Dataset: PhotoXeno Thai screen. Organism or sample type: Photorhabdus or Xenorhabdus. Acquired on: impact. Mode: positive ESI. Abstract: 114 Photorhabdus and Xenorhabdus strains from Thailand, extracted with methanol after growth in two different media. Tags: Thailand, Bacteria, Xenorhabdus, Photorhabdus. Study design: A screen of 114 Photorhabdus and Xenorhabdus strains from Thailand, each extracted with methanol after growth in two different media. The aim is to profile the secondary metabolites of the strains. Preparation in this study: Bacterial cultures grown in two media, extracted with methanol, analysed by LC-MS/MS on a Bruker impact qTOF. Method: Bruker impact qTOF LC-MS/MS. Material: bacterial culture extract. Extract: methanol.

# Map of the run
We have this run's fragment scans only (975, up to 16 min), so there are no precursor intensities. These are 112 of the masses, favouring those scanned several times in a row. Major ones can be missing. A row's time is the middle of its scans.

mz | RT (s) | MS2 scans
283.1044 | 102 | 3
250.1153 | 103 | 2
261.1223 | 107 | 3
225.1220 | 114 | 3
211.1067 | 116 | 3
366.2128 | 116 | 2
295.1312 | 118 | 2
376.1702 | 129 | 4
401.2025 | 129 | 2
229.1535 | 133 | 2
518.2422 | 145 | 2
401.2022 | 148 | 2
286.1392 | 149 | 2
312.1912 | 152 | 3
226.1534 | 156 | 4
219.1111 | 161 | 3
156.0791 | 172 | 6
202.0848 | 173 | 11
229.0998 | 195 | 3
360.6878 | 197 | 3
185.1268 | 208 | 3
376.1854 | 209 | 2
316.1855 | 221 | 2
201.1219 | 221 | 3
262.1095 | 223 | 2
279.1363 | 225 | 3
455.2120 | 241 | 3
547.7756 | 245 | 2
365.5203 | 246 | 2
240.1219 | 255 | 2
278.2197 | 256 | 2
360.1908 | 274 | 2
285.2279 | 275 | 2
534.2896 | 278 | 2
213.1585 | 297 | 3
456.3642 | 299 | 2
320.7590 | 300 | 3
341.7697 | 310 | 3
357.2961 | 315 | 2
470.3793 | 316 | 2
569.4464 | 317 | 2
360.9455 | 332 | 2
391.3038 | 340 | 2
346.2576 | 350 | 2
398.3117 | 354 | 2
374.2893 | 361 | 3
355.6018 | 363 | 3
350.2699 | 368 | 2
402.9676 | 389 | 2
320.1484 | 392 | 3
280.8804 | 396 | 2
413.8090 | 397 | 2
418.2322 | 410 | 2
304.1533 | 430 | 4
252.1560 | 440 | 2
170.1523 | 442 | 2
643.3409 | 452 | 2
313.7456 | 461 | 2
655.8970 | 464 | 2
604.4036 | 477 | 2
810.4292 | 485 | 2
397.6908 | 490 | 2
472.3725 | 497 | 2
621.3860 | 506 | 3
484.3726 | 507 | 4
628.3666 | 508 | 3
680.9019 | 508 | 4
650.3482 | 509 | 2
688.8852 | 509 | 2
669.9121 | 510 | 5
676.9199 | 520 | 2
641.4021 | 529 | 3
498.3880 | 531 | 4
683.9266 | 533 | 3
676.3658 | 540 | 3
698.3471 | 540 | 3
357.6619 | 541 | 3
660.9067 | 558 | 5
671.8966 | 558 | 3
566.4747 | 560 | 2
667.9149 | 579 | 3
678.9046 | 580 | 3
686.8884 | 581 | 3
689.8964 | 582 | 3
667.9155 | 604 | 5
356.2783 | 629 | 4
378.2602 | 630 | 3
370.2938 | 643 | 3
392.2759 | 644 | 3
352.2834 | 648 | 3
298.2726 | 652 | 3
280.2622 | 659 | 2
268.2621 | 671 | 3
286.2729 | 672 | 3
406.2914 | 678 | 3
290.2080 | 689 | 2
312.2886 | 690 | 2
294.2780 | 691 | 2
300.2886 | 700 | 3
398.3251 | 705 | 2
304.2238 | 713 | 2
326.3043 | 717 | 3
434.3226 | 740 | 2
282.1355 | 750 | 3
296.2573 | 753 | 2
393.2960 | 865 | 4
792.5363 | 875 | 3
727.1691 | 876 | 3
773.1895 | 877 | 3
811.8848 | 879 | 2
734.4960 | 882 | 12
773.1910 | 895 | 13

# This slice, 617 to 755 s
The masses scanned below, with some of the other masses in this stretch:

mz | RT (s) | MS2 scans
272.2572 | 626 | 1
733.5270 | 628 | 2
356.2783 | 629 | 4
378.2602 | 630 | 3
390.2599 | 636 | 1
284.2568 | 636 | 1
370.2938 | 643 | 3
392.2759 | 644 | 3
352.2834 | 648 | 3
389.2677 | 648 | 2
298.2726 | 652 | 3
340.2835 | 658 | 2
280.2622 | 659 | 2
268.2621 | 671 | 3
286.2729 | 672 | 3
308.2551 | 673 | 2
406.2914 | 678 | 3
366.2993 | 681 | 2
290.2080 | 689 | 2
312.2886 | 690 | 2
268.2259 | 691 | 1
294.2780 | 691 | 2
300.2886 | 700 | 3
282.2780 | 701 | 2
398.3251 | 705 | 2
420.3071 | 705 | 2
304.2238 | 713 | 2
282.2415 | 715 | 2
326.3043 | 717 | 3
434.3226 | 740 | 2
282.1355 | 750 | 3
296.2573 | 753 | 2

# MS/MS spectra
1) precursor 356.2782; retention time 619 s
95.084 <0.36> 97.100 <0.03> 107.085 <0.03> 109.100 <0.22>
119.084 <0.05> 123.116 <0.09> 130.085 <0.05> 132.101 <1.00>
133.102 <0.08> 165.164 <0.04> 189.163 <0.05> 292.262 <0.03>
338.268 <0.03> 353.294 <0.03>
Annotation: Ion formula C20H38NO4+; adduct and structure open. Estimated probability 0.96. Class: Carboxylic acids and derivatives.
Assigned peaks: 95.084 C7H11+ | 109.100 C8H13+ | 119.084 C9H11+ | 123.116 C9H15+ | 130.085 C6H12NO2+ | 132.101 C6H14NO2+ | 165.164 C12H21+ | 189.163 C14H21+

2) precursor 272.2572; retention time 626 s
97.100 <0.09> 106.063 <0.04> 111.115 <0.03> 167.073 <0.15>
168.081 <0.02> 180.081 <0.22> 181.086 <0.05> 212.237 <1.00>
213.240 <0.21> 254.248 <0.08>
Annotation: Best ion formula, uncertain: C16H34NO2+. This ion alone may not settle the call. Estimated probability 0.81.
Assigned peaks: 97.100 C7H13+ | 212.237 C14H30N+ | 254.248 C16H32NO+

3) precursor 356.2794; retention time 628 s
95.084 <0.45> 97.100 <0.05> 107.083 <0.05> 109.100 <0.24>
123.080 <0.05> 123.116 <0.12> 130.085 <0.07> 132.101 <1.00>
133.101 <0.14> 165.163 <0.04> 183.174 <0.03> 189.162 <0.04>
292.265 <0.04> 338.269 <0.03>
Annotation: Likely formula C20H37NO4 ([M+H]+, ion C20H38NO4+). Estimated probability 0.96. Class: Carboxylic acids and derivatives.
Assigned peaks: 95.084 C7H11+ | 97.100 C7H13+ | 107.083 C8H11+ | 109.100 C8H13+ | 123.080 C8H11O+ | 123.116 C9H15+ | 130.085 C6H12NO2+ | 132.101 C6H14NO2+ | 133.101 C10H13+ | 165.163 C12H21+ | 189.162 C14H21+ | 292.265 C19H34NO+

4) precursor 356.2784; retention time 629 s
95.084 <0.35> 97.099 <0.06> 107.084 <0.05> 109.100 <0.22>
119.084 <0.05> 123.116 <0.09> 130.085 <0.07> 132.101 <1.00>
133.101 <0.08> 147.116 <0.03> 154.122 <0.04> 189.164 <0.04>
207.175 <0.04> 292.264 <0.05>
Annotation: Likely formula C20H37NO4 ([M+H]+, ion C20H38NO4+). Estimated probability 0.96. Class: Carboxylic acids and derivatives.
Assigned peaks: 95.084 C7H11+ | 97.099 C7H13+ | 107.084 C8H11+ | 109.100 C8H13+ | 119.084 C9H11+ | 123.116 C9H15+ | 130.085 C6H12NO2+ | 132.101 C6H14NO2+ | 154.122 C9H16NO+ | 292.264 C19H34NO+

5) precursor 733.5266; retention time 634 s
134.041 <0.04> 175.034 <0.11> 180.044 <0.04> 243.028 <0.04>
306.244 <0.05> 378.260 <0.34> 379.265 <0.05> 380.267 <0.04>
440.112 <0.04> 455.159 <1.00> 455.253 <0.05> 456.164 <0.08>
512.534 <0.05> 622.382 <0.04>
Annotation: Comes out with scan 3, and together they fit one molecule, C20H37NO4, as [M+H]+ there and [2M+Na]+ here. The ion is then C40H74N2NaO8+.

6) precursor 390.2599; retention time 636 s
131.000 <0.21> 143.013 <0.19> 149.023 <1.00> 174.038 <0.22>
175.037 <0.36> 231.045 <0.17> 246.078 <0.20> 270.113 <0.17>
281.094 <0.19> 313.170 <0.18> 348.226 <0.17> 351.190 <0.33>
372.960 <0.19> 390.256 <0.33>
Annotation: Best ion formula, uncertain: C21H37NNaO4+. This ion alone may not settle the call. Some main peaks are unassigned, so the spectrum may be mixed.

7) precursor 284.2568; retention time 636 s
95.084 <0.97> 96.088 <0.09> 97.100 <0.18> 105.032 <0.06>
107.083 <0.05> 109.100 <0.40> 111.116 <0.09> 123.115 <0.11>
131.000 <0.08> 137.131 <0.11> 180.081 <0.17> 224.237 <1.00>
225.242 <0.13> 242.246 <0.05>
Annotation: Best formula C17H33NO2 as [M+H]+; not identified further.
Assigned peaks: 95.084 C7H11+ | 97.100 C7H13+ | 107.083 C8H11+ | 109.100 C8H13+ | 111.116 C8H15+ | 123.115 C9H15+ | 137.131 C10H17+ | 224.237 C15H30N+ | 242.246 C15H32NO+

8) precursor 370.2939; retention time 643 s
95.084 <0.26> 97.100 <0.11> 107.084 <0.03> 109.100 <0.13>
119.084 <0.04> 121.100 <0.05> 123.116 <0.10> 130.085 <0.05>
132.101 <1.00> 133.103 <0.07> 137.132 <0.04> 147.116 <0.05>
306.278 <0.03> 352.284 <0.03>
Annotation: Best ion formula, uncertain: C21H40NO4+. Estimated probability 0.80. Class: Carboxylic acids and derivatives.
Assigned peaks: 95.084 C7H11+ | 97.100 C7H13+ | 109.100 C8H13+ | 119.084 C9H11+ | 121.100 C9H13+ | 123.116 C9H15+ | 130.085 C6H12NO2+ | 132.101 C6H14NO2+ | 147.116 C11H15+

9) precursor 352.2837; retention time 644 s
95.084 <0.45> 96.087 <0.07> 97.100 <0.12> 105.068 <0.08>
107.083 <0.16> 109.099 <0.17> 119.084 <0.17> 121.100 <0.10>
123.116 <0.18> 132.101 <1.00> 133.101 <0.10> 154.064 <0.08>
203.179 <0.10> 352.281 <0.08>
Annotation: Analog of FA 15:2 amide of alanine; mass difference +42.0470, +C3H6. Likely C21H37NO3, observed as [M+H]+. The link is tentative.
Assigned peaks: 95.084 C7H11+ | 97.100 C7H13+ | 105.068 C8H9+ | 107.083 C8H11+ | 109.099 C8H13+ | 119.084 C9H11+ | 121.100 C9H13+ | 123.116 C9H15+ | 132.101 C6H14NO2+ | 133.101 C10H13+ | 203.179 C15H23+

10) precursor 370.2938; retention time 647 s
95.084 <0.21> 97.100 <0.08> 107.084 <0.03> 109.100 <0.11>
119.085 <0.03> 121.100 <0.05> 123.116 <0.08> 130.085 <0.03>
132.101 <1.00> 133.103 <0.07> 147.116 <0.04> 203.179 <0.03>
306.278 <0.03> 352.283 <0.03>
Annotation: Best ion formula, uncertain: C21H40NO4+. Estimated probability 0.80. Class: Carboxylic acids and derivatives.
Assigned peaks: 95.084 C7H11+ | 97.100 C7H13+ | 109.100 C8H13+ | 121.100 C9H13+ | 123.116 C9H15+ | 132.101 C6H14NO2+

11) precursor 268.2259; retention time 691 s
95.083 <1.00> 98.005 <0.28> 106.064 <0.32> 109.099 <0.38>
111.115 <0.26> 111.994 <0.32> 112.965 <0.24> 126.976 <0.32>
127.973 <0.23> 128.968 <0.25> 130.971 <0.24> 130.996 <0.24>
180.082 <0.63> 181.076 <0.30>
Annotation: Best ion formula, uncertain: C16H30NO2+. Some main peaks are unassigned, so the spectrum may be mixed.

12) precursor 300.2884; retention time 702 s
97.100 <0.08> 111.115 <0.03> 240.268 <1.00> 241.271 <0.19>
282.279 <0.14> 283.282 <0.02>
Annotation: Likely formula C18H37NO2 ([M+H]+, ion C18H38NO2+). Estimated probability 0.98.
Assigned peaks: 97.100 C7H13+ | 240.268 C16H34N+ | 282.279 C18H36NO+
Chance of each structure for C18H37NO2 [M+H]+: N-[(2S,3R)-3-hydroxyhexadecan-2-yl]acetamide, CCCCCCCCCCCCCC(O)C(C)NC(C)=O (22%) | N-(16-hydroxyhexadecyl)acetamide, CC(=O)NCCCCCCCCCCCCCCCCO (18%) | N-(2-hydroxyhexadecan-6-yl)acetamide, CCCCCCCCCCC(CCCC(C)O)NC(C)=O (3%) | not listed (57%)

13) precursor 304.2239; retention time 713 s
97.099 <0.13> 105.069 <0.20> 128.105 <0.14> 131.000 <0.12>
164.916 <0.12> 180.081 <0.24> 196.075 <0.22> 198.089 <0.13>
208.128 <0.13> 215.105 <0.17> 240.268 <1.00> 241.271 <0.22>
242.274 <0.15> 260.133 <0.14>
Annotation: Best ion formula, uncertain: C17H31NNaO2+. This ion alone may not settle the call. Some main peaks are unassigned, so the spectrum may be mixed.

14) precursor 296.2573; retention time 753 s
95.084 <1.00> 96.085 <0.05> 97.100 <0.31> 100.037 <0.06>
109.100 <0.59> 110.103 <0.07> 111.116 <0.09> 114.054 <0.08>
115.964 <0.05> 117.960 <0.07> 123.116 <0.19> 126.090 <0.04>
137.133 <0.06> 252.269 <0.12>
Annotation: Ion formula C18H34NO2+; adduct and structure open. Estimated probability 0.98.
Assigned peaks: 95.084 C7H11+ | 97.100 C7H13+ | 100.037 C4H6NO2+ | 109.100 C8H13+ | 111.116 C8H15+ | 114.054 C5H8NO2+ | 123.116 C9H15+ | 126.090 C7H12NO+ | 137.133 C10H17+ | 252.269 C17H34N+

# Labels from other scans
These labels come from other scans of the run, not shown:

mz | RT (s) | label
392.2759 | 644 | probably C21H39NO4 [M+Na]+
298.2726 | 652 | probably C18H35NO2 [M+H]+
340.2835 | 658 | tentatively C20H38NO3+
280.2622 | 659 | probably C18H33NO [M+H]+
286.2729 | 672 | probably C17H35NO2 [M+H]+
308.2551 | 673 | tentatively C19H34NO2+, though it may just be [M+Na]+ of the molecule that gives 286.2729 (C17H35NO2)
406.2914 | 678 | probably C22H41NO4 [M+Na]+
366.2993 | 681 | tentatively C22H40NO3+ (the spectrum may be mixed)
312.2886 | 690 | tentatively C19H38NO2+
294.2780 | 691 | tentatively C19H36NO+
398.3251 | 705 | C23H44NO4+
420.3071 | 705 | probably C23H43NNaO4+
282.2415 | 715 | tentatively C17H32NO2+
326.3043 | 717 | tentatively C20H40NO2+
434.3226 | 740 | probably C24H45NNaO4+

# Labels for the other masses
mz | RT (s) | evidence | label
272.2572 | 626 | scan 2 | tentatively C16H34NO2+
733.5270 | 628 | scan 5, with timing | probably [2M+Na]+ of the molecule that gives 356.2783 (C20H37NO4)
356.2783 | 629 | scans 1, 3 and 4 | probably C20H37NO4 [M+H]+
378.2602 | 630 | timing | probably [M+Na]+ of the molecule that gives 356.2783 (C20H37NO4)
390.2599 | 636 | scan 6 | tentatively C21H37NNaO4+ (the spectrum may be mixed)
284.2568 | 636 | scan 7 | probably C17H33NO2 [M+H]+
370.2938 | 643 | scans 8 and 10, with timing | probably [M+H]+ of the molecule that gives 392.2759 (C21H39NO4)
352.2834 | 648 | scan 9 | probably C21H37NO3 [M+H]+
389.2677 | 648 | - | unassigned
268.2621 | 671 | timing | probably [M+H-H2O]+ of the molecule that gives 286.2729 (C17H35NO2)
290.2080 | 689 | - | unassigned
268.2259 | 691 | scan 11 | tentatively C16H30NO2+ (the spectrum may be mixed)
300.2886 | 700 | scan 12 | probably C18H37NO2 [M+H]+
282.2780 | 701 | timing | probably [M+H-H2O]+ of the molecule that gives 300.2886 (C18H37NO2)
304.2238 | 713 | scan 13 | tentatively C17H31NNaO2+ (the spectrum may be mixed)
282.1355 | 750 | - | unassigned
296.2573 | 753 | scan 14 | C18H34NO2+

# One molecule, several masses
- At 629 s, 3 masses probably come from one molecule, C20H37NO4: 356.2783 [M+H]+, 378.2602 [M+Na]+ and 733.5270 [2M+Na]+.
- At 644 s, 2 masses probably come from one molecule, C21H39NO4: 392.2759 [M+Na]+ and 370.2938 [M+H]+.
- At 672 s, 2 masses probably come from one molecule, C17H35NO2: 286.2729 [M+H]+ and 268.2621 [M+H-H2O]+.
- At 700 s, 2 masses probably come from one molecule, C18H37NO2: 300.2886 [M+H]+ and 282.2780 [M+H-H2O]+.